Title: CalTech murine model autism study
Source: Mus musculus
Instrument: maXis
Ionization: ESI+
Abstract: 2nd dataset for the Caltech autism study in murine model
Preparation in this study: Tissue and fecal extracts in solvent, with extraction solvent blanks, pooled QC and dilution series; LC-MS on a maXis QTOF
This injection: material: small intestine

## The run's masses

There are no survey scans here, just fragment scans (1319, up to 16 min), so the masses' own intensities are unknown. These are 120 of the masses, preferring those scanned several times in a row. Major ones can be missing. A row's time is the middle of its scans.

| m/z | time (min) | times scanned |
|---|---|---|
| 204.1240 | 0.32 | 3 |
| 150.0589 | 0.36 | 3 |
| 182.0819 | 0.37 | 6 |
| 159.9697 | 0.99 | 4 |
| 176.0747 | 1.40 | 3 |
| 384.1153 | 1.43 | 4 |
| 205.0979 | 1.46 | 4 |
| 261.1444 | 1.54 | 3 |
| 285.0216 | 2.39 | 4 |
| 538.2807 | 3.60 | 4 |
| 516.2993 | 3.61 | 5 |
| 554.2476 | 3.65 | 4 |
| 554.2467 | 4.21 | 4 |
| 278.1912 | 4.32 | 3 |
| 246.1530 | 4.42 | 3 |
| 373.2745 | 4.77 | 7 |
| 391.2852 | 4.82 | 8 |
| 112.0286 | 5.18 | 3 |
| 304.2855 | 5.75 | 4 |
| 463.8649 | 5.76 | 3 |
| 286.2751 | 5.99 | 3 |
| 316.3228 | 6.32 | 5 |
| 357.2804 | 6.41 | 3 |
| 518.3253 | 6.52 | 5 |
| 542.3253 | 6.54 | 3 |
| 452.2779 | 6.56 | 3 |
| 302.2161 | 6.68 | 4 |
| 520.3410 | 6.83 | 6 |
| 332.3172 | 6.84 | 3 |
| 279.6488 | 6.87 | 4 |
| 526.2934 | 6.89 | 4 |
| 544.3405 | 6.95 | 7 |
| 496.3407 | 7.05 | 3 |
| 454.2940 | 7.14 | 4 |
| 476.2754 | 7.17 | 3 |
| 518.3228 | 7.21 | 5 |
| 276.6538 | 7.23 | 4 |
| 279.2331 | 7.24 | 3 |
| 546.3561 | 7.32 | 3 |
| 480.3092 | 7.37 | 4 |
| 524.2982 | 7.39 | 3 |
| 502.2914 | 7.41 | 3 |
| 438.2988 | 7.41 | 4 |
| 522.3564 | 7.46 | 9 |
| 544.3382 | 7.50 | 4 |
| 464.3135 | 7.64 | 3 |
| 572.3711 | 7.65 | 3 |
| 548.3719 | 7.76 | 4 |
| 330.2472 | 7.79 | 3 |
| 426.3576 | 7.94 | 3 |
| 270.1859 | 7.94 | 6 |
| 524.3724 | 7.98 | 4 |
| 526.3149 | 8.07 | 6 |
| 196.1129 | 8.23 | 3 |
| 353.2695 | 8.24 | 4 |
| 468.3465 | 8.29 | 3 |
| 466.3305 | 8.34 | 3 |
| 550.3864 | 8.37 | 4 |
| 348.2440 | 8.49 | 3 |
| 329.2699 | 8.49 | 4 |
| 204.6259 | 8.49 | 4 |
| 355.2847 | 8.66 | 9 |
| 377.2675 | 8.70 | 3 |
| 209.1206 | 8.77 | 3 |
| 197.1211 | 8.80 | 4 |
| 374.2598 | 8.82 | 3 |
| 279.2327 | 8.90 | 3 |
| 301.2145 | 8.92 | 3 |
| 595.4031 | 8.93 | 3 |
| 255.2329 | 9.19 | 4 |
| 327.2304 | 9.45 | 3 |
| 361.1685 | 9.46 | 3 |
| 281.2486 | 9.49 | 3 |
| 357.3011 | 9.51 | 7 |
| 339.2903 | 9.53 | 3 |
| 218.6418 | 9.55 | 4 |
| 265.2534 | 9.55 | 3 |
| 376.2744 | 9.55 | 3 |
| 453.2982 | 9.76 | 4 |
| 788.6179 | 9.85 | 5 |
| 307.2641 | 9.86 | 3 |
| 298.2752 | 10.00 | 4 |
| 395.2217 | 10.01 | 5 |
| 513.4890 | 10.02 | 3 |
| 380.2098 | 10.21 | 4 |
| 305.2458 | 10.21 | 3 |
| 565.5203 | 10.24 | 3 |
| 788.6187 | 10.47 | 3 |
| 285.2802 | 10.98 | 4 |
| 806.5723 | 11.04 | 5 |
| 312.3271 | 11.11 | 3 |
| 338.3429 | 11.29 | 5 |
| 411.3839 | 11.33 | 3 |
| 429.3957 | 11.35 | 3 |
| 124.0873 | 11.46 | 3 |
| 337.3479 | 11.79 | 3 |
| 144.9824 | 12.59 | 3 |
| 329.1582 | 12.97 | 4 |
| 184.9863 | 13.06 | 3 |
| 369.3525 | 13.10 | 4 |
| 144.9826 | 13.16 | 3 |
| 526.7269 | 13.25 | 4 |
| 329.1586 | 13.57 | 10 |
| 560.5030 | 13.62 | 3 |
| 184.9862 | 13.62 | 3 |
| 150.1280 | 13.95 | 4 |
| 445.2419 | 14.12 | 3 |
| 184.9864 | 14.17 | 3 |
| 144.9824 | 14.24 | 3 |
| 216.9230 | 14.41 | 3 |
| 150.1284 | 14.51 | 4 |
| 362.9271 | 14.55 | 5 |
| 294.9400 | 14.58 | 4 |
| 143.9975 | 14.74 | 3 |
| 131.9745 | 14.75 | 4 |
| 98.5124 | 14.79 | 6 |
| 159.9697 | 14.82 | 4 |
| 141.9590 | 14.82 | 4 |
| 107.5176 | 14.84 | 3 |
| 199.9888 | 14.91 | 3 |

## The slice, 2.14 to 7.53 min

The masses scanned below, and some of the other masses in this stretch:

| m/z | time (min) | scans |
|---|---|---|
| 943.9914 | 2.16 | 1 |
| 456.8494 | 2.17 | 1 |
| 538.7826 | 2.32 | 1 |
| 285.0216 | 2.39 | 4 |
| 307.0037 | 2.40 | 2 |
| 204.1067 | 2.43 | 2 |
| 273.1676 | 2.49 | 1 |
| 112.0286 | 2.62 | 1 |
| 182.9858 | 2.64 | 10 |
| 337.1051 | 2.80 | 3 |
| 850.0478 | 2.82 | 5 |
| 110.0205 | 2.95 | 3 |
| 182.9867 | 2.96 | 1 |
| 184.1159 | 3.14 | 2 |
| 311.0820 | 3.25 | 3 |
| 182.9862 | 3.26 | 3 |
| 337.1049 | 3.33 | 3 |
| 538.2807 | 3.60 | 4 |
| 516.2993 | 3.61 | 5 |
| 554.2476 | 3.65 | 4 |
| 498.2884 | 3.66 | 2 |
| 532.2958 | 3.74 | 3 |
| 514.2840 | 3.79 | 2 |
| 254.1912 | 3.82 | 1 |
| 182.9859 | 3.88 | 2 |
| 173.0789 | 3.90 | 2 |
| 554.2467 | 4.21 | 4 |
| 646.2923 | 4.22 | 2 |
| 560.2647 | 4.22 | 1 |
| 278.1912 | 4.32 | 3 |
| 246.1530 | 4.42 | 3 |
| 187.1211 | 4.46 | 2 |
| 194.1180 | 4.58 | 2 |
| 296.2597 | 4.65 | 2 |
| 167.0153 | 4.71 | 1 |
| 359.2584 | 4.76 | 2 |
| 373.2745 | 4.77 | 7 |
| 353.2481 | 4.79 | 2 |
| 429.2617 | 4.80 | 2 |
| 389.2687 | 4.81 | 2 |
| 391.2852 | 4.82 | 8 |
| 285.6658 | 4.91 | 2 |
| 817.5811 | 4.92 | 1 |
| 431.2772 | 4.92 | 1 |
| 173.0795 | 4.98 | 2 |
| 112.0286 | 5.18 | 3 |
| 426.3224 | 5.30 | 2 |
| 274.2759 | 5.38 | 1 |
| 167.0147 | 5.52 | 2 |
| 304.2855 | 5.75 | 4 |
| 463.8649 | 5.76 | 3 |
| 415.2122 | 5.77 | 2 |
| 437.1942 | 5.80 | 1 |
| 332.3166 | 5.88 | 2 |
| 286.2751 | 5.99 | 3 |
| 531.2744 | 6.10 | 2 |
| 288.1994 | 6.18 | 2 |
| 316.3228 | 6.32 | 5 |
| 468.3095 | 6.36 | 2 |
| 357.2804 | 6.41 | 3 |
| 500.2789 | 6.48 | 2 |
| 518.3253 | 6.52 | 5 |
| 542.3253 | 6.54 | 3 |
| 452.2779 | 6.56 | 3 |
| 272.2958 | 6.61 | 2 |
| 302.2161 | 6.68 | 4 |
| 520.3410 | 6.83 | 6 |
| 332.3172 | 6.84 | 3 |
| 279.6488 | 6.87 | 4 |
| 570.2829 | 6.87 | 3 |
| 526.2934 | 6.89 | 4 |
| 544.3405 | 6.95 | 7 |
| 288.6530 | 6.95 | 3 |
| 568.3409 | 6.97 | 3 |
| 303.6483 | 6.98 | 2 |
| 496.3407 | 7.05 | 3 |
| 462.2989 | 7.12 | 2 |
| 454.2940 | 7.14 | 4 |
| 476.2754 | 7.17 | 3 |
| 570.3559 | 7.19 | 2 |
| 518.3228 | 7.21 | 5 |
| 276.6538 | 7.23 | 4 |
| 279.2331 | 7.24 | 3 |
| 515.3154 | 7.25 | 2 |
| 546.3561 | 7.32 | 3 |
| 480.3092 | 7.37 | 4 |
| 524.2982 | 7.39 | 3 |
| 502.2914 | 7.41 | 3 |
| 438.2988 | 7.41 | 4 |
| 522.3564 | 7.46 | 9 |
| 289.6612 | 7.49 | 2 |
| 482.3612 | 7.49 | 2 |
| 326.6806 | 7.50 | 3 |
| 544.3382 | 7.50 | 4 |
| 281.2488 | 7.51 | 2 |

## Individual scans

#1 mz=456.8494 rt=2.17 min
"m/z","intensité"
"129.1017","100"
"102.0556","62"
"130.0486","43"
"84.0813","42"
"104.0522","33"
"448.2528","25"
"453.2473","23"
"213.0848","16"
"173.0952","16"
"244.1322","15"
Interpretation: Small ions: 102.0556 C4H8NO2+, 84.0813 C5H10N+. Possible markers: 84.0813 (lysine or pipecolate immonium). Formula: undetermined. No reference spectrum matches.

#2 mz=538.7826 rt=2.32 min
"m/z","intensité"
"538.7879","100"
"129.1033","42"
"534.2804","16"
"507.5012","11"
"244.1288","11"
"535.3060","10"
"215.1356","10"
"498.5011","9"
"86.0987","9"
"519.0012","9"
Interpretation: Small ions: 129.1033 C6H13N2O+. Formula: undetermined. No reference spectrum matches.

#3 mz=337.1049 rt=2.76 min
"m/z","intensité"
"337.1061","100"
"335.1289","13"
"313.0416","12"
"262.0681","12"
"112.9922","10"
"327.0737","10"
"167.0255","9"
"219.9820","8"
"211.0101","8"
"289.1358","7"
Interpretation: Ion formula C18H18NaO5+; adduct and structure open. This ion alone may not settle the call.

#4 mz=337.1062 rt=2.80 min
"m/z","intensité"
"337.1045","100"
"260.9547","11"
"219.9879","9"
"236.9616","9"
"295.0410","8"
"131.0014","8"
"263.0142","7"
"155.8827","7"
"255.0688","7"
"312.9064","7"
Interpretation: Ion formula probably C18H18NaO5+. This ion alone may not settle the call.

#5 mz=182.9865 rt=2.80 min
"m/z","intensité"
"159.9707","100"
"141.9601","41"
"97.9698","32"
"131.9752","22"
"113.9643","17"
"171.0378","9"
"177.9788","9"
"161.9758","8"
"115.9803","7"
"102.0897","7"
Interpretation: Likely inorganic or metal-containing ion. Estimated probability 0.80.

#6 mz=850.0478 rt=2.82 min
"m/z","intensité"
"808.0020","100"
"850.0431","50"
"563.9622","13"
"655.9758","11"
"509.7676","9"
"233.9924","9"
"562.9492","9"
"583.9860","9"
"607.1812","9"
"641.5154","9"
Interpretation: Neutral losses: C3H6 to 808.0020. Formula: undetermined. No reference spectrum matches.

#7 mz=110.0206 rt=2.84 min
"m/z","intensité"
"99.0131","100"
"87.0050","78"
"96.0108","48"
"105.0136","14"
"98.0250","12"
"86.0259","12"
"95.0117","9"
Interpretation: Likely inorganic or metal-containing ion. This scan alone may not settle the call. Estimated probability 0.90.

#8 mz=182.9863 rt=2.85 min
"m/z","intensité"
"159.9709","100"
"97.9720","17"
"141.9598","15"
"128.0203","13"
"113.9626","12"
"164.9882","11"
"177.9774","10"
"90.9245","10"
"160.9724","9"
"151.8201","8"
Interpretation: Likely inorganic or metal-containing ion. This scan alone may not settle the call. Estimated probability 0.67.

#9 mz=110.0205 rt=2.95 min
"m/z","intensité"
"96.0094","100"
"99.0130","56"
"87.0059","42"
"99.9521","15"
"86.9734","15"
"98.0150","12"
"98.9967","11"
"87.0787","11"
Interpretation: Likely inorganic or metal-containing ion. This scan alone may not settle the call. Estimated probability 0.90.

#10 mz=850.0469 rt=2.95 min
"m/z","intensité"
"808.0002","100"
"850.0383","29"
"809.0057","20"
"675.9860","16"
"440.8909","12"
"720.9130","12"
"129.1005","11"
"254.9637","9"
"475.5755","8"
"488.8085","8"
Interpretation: Neutral losses: C3H6 to 808.0002. Formula: undetermined. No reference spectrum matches.

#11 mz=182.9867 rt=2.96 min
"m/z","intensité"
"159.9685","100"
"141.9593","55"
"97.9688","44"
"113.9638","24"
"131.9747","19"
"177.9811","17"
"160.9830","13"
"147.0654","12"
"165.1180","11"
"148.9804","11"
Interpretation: Likely inorganic or metal-containing ion. Estimated probability 0.80.

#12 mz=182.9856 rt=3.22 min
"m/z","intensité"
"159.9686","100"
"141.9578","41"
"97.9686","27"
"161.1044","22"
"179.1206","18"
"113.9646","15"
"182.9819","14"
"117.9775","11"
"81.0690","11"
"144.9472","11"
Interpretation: Likely inorganic or metal-containing ion. Estimated probability 0.65.

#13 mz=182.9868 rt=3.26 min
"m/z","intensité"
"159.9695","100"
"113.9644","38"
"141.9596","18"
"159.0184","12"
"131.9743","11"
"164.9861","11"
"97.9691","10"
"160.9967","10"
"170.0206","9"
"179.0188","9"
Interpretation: Likely inorganic or metal-containing ion. Estimated probability 0.80.

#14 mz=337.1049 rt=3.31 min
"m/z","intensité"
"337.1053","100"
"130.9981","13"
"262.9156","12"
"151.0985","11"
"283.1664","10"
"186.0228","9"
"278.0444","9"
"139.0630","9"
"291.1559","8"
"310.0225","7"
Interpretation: Ion formula probably C18H18NaO5+. This ion alone may not settle the call.

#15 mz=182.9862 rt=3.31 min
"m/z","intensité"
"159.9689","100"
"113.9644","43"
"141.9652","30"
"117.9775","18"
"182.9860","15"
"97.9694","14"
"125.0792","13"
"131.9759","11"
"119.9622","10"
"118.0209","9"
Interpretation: Likely inorganic or metal-containing ion. Estimated probability 0.65.

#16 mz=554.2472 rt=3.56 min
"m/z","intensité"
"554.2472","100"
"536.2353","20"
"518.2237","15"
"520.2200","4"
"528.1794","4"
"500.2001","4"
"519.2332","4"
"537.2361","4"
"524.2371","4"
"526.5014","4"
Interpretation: Neutral losses: CH2O to 524.2371. Candidate ion formulas, none certain: C30H34F2N3O5+ 0.17. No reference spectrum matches.

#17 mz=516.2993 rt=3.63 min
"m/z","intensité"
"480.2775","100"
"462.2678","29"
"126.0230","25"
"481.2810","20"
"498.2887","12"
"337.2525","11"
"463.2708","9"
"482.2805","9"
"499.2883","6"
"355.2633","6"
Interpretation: Tentative: taurohyocholic acid (C26H45NO7S, [M+H]+), CC(CCC(=O)NCCS(=O)(=O)O)C1CCC2C3C(O)C(O)C4CC(O)CCC4(C)C3CCC12C, or a close isomer.
Peak assignments: 126.0230 C2H8NO3S+; 337.2525 C24H33O+; 355.2633 C24H35O2+; 462.2678 C26H40NO4S+; 480.2775 C26H42NO5S+; 498.2887 C26H44NO6S+

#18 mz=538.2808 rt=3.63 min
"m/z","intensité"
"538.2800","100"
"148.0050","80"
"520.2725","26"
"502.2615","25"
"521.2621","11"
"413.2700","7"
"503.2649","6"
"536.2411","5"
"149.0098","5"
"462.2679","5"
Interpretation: Elutes with scan 17, and together they fit one molecule, C26H45NO7S, as [M+H]+ there and [M+Na]+ here. That would make the ion C26H45NNaO7S+.
Peak assignments: 148.0050 C2H7NNaO3S+; 413.2700 C21H42NaO4S+; 520.2725 C26H43NNaO6S+; 538.2800 C26H45NNaO7S+ (precursor)

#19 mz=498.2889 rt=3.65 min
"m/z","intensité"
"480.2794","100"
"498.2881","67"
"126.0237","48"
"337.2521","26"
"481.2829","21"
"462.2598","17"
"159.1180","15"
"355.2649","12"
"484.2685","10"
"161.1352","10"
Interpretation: Appears at about the same time as scan 17, and together they fit one molecule, C26H45NO7S, as [M+H]+ there and [M+H-H2O]+ here. That would make the ion C26H44NO6S+.
Peak assignments: 159.1180 C12H15+; 355.2649 C24H35O2+; 480.2794 C26H42NO5S+; 498.2881 C26H44NO6S+ (precursor)

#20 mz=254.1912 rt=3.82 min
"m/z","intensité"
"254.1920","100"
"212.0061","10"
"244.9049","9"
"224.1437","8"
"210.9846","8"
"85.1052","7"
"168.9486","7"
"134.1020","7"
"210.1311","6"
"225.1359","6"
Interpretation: Ion formula probably C18H24N+. This scan alone may not settle the call.

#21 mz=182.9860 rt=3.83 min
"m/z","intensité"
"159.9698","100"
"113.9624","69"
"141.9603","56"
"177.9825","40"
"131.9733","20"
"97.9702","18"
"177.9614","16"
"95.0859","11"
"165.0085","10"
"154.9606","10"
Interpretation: Likely inorganic or metal-containing ion. Estimated probability 0.80.

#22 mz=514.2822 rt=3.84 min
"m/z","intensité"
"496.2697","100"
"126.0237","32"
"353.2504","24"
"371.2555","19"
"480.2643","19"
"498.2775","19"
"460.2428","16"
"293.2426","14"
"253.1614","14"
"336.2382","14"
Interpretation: Ion formula probably C29H40NO7+. Much of the strong signal is not assigned to this ion.

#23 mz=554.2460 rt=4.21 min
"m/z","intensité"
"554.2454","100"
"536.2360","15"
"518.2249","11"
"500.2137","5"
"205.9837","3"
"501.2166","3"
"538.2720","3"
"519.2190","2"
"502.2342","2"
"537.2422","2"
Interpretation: Neutral losses: H2O to 536.2360, 2 H2O to 518.2249, 3 H2O to 500.2137. Formula: undetermined. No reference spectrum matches.

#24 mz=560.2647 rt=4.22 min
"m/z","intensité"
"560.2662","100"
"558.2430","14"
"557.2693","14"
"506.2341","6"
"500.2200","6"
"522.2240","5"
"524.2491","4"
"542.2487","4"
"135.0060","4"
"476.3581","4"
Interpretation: Neutral losses: 3 H2O to 506.2341. Formula: undetermined. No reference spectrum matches.

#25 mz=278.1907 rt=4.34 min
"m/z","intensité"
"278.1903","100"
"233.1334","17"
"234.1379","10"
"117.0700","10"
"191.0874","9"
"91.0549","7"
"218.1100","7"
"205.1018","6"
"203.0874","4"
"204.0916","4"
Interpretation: Ion formula C20H24N+; adduct and structure open. This scan alone may not settle the call. Estimated probability 0.98.
Peak assignments: 91.0549 C7H7+; 117.0700 C9H9+; 205.1018 C16H13+; 218.1100 C17H14+•; 233.1334 C18H17+; 278.1903 C20H24N+ (precursor)

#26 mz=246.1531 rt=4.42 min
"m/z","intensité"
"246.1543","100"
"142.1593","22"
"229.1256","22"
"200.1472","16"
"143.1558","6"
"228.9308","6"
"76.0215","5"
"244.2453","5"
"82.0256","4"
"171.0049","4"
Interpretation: Ion C12H24NO2S+, likely [M+H]+ of C12H23NO2S; structure open. Estimated probability 0.80.
Ranked candidates: Menthone-8-thioacetate, (1S,4S)-, CC(=O)SC(C)(C)C1CCC(C)CC1=O as [M+NH4]+, p=0.09; CC(CC1NC(C(=O)O)CS1)CC(C)(C)C as [M+H]+, p=0.05; none of these, p=0.86
Peak assignments: 76.0215 C2H6NS+; 142.1593 C9H20N+; 200.1472 C11H22NS+; 229.1256 C12H21O2S+; 246.1543 C12H24NO2S+ (precursor)

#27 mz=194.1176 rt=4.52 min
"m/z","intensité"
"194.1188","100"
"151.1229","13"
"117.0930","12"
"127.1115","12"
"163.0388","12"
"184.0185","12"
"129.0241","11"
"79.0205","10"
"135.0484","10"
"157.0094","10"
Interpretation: Ion formula probably C11H16NO2+. This scan alone may not settle the call.

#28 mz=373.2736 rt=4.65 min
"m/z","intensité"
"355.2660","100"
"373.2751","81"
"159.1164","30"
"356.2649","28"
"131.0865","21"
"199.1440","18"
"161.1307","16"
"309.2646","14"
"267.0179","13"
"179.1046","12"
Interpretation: Ion formula probably C24H37O3+.

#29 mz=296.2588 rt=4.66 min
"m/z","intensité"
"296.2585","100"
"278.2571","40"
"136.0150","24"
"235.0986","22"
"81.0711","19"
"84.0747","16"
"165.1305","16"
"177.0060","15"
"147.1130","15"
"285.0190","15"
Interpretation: Ion formula probably C18H34NO2+. Much of the strong signal is not assigned to this ion.

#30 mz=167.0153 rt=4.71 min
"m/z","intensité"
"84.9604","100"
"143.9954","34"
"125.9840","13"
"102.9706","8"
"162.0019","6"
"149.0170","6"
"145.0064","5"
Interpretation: Probably not a sample metabolite as such: manganese adduct ion, MnC6H10NO+. Estimated probability 0.63.

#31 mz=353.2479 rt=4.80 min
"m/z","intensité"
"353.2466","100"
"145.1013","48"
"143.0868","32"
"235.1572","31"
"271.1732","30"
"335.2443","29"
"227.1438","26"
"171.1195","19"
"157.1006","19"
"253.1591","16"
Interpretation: Small ions: 145.1013 C11H13+, 143.0868 C11H11+. Formula: undetermined. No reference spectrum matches.

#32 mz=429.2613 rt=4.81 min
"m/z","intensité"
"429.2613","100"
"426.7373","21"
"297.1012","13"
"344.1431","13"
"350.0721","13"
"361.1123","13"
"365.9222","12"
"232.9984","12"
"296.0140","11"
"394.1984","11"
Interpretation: Ion formula probably C24H38NaO5+. This ion alone may not settle the call. Much of the strong signal is not assigned to this ion.

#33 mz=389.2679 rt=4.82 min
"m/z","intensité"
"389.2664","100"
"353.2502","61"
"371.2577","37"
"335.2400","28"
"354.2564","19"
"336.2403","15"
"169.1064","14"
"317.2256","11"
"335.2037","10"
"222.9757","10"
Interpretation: Neutral losses: H2O to 371.2577. Formula: undetermined. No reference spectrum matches.

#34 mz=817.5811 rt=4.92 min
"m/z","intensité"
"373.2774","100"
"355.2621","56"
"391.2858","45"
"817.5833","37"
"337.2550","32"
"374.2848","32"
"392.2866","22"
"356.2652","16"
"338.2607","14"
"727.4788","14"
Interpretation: Ion formula probably C48H81O10+. This scan alone may not settle the call.

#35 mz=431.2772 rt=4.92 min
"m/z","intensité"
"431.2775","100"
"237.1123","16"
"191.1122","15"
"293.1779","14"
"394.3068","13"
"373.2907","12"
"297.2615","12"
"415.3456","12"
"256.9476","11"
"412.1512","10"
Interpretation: Ion formula C24H40NaO5+; adduct and structure open. This scan alone may not settle the call.

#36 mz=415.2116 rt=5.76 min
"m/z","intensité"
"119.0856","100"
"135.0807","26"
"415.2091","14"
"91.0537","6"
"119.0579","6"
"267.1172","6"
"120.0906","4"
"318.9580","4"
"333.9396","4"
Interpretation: Ion formula probably C22H32NaO6+. Estimated probability 0.62. Class: Prenol lipids.
Ranked candidates for C22H32O6 [M+Na]+: CC(=O)OCC(=CC(=O)O)CCC1C(C=O)=CC(O)C2C(C)(C)CCCC12C, p=0.23; none of these, p=0.77
Peak assignments: 91.0537 C7H7+; 119.0856 C9H11+; 135.0807 C9H11O+; 415.2091 C22H32NaO6+ (precursor)

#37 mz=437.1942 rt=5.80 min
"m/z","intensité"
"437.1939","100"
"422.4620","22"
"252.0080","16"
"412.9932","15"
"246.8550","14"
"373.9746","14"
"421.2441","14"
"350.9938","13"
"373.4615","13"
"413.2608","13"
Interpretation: Ion formula probably C24H30NaO6+. This ion alone may not settle the call. Much of the strong signal is not assigned to this ion.

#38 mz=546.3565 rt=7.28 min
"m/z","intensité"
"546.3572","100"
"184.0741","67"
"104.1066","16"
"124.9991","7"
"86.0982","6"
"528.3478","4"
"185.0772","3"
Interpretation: Fragments are those of a lysophosphatidylcholine. Mass fits LPC 20:3, C28H52NO7P, as [M+H]+.
Peak assignments: 104.1066 C5H14NO+; 184.0741 C5H15NO4P+; 528.3478 C28H51NO6P+; 546.3572 C28H53NO7P+ (precursor)

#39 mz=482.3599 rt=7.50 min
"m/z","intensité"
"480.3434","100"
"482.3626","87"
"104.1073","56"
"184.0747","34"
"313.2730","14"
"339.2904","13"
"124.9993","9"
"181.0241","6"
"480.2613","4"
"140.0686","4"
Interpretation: Ion formula C24H53NO6P+; adduct and structure open. This scan alone may not settle the call.

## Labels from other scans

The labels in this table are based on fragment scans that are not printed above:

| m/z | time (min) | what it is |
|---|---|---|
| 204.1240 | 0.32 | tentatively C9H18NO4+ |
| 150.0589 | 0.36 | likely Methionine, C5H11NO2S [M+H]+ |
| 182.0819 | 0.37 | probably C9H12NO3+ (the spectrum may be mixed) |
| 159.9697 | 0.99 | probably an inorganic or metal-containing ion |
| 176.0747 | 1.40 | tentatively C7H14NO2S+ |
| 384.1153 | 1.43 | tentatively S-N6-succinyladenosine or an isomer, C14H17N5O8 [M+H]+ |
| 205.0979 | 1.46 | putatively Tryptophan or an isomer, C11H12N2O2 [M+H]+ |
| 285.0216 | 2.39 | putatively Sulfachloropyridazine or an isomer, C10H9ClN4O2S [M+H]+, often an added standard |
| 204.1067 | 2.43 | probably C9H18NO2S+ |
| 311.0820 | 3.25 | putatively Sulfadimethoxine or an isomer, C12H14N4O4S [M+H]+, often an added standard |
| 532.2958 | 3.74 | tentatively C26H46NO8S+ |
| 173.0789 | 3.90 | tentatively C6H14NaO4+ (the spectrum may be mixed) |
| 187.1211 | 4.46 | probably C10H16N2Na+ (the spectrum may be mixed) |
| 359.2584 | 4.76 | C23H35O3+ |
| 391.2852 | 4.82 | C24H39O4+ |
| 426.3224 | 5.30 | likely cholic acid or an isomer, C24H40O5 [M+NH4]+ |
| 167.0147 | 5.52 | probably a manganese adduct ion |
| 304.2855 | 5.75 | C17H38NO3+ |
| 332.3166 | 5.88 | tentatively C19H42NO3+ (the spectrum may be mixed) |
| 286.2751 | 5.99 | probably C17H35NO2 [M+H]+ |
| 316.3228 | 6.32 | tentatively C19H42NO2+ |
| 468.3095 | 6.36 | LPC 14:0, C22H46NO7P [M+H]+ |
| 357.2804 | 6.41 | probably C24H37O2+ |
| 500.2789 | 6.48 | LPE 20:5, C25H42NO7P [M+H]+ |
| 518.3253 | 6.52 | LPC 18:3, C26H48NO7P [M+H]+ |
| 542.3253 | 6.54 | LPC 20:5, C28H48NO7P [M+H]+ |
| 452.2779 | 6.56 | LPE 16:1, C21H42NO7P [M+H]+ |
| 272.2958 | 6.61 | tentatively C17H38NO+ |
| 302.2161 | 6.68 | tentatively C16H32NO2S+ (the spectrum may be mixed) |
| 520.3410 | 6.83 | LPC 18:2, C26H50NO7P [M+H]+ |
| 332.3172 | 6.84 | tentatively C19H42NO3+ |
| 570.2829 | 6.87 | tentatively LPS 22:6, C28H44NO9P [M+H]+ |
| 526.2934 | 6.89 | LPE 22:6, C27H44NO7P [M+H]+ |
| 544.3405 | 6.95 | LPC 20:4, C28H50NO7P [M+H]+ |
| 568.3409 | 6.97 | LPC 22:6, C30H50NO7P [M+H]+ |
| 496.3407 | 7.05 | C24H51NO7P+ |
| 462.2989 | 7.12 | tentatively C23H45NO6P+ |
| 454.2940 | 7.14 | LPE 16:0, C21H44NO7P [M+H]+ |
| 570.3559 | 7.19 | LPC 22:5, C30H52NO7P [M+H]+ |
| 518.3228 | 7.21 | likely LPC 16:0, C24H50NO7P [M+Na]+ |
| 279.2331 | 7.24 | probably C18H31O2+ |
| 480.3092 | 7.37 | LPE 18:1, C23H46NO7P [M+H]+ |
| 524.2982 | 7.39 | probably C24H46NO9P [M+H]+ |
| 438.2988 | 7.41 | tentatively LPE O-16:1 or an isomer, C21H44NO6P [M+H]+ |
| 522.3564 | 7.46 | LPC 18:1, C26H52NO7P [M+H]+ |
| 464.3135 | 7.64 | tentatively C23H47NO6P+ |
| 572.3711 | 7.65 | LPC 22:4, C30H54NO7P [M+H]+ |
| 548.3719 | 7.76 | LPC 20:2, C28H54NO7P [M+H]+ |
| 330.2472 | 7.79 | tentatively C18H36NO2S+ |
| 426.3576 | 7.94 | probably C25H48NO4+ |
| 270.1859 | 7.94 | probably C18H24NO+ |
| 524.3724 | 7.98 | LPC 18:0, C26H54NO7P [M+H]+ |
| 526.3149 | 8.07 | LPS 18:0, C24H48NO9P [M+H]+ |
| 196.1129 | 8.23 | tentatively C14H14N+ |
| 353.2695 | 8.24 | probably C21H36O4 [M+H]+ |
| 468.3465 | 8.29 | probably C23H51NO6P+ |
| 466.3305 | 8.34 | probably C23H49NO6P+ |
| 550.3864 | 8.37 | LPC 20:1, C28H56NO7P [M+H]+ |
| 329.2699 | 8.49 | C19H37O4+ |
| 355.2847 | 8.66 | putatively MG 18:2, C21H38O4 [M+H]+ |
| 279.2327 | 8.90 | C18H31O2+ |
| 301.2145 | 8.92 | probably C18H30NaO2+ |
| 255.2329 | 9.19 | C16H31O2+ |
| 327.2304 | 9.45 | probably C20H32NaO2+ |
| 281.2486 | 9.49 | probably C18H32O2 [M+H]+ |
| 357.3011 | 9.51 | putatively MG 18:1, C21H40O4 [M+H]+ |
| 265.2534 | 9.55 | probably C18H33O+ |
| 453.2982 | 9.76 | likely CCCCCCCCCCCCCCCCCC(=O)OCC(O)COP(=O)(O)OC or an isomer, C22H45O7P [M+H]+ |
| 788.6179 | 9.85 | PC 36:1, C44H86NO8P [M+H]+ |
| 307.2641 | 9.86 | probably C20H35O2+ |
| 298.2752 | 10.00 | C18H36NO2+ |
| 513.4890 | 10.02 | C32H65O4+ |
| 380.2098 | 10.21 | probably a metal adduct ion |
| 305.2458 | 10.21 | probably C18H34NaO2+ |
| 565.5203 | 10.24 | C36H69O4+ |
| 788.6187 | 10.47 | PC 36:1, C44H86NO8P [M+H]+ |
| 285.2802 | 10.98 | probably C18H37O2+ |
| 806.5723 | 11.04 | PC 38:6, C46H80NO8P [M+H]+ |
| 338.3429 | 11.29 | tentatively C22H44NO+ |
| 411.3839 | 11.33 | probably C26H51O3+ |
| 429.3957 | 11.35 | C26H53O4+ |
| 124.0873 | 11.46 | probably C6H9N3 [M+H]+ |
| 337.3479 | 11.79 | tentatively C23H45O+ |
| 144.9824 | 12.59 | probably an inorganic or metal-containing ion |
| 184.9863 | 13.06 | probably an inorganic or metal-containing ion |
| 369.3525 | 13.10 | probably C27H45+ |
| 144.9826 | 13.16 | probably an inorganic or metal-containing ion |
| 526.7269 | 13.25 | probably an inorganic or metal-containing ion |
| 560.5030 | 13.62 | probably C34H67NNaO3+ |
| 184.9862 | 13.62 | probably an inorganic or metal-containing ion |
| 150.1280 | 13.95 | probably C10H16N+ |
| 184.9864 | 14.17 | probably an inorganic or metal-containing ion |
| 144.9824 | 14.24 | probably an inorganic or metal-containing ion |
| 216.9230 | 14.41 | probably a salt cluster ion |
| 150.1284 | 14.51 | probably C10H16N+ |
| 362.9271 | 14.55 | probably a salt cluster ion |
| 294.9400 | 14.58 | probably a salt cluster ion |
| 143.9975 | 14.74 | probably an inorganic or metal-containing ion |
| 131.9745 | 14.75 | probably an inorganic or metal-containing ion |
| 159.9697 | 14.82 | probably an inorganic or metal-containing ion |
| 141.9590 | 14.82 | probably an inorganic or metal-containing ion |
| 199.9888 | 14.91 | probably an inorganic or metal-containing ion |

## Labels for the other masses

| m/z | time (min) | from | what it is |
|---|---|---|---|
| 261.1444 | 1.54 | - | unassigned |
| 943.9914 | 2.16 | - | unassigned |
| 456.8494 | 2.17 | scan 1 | unassigned |
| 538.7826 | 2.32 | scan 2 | unassigned |
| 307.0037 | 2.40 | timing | probably [M+Na]+ of the molecule that gives 285.0216 (putatively Sulfachloropyridazine or an isomer), often an added standard |
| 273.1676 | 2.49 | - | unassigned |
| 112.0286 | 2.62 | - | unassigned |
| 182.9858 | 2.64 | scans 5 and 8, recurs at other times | probably an inorganic or metal-containing ion (perhaps background, or a peak's tail) |
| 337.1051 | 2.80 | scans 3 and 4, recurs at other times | probably C18H18NaO5+ (perhaps background, or a peak's tail) |
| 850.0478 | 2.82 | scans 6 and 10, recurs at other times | unassigned (perhaps background, or a peak's tail) |
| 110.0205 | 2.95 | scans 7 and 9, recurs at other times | probably an inorganic or metal-containing ion (perhaps background, or a peak's tail) |
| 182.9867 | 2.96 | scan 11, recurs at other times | probably an inorganic or metal-containing ion (perhaps background, or a peak's tail) |
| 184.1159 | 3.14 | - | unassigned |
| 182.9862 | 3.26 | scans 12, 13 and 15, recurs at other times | probably an inorganic or metal-containing ion (perhaps background, or a peak's tail) |
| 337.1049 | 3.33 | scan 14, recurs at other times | tentatively C18H18NaO5+ (perhaps background, or a peak's tail) |
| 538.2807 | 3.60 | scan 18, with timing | probably [M+Na]+ of the molecule that gives 516.2993 (tentatively taurohyocholic acid or an isomer) |
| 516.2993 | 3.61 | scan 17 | tentatively taurohyocholic acid or an isomer, C26H45NO7S [M+H]+ |
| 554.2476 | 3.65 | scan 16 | unassigned |
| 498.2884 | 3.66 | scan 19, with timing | probably [M+H-H2O]+ of the molecule that gives 516.2993 (tentatively taurohyocholic acid or an isomer) |
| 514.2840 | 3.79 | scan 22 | tentatively C29H40NO7+ (the spectrum may be mixed) |
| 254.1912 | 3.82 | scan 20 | tentatively C18H24N+ |
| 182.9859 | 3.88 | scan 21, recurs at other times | probably an inorganic or metal-containing ion (perhaps background, or a peak's tail) |
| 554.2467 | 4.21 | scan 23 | unassigned |
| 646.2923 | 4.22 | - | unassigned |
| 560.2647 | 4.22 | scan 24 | unassigned |
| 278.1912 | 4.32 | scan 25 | probably C20H24N+ |
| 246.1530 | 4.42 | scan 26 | probably C12H23NO2S [M+H]+ |
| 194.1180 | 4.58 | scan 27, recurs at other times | tentatively C11H16NO2+ (perhaps background, or a peak's tail) |
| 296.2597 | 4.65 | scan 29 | tentatively C18H34NO2+ (the spectrum may be mixed) |
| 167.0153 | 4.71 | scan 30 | probably a manganese adduct ion |
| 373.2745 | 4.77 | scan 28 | tentatively C24H37O3+ |
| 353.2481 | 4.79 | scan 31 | unassigned |
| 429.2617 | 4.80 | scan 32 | tentatively C24H38NaO5+ (the spectrum may be mixed) |
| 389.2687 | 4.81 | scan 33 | unassigned |
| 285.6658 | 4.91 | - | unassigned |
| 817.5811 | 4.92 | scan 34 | tentatively C48H81O10+ |
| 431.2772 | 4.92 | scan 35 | probably C24H40NaO5+ |
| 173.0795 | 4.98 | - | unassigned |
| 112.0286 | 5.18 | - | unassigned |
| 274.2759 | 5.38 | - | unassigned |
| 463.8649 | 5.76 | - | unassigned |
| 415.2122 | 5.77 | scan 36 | tentatively C22H32NaO6+ |
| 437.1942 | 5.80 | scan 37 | tentatively C24H30NaO6+ (the spectrum may be mixed) |
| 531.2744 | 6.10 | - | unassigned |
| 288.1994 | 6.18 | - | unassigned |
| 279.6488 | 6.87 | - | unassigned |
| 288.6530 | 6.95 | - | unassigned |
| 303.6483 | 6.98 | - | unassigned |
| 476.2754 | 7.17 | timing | probably [M+Na]+ of the molecule that gives 454.2940 (LPE 16:0) |
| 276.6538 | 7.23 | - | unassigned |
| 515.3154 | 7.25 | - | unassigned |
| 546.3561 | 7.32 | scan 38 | LPC 20:3, C28H52NO7P [M+H]+ |
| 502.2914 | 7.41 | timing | probably [M+Na]+ of the molecule that gives 480.3092 (LPE 18:1) |
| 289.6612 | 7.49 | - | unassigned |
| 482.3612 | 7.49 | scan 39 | probably C24H53NO6P+ |
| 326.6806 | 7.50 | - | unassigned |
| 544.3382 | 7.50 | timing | probably [M+Na]+ of the molecule that gives 522.3564 (LPC 18:1) |
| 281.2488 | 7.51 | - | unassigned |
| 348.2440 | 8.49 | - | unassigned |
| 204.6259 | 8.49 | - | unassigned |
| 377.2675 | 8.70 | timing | probably [M+Na]+ of the molecule that gives 355.2847 (putatively MG 18:2) |
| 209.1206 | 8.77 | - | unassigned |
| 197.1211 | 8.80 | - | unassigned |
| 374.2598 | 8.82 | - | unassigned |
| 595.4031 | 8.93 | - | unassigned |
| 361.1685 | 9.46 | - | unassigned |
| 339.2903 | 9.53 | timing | probably [M+H-H2O]+ of the molecule that gives 357.3011 (putatively MG 18:1) |
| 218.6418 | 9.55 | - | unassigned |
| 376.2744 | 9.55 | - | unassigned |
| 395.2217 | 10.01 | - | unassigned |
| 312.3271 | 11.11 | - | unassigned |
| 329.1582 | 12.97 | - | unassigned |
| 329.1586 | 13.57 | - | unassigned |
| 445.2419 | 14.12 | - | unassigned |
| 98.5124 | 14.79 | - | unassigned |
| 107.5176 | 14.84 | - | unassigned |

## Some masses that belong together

- At 2.39 min, 2 masses probably come from one molecule, putatively Sulfachloropyridazine or an isomer (C10H9ClN4O2S), often an added standard: 285.0216 [M+H]+ and 307.0037 [M+Na]+.
- At 3.61 min, 3 masses probably come from one molecule, tentatively taurohyocholic acid or an isomer (C26H45NO7S): 516.2993 [M+H]+, 538.2807 [M+Na]+ and 498.2884 [M+H-H2O]+.
- At 7.14 min, 2 masses probably come from one molecule, LPE 16:0 (C21H44NO7P): 454.2940 [M+H]+ and 476.2754 [M+Na]+.
- At 7.37 min, 2 masses probably come from one molecule, LPE 18:1 (C23H46NO7P): 480.3092 [M+H]+ and 502.2914 [M+Na]+.
- At 7.46 min, 2 masses probably come from one molecule, LPC 18:1 (C26H52NO7P): 522.3564 [M+H]+ and 544.3382 [M+Na]+.
- At 8.66 min, 2 masses probably come from one molecule, putatively MG 18:2 (C21H38O4): 355.2847 [M+H]+ and 377.2675 [M+Na]+.
- At 9.51 min, 2 masses probably come from one molecule, putatively MG 18:1 (C21H40O4): 357.3011 [M+H]+ and 339.2903 [M+H-H2O]+.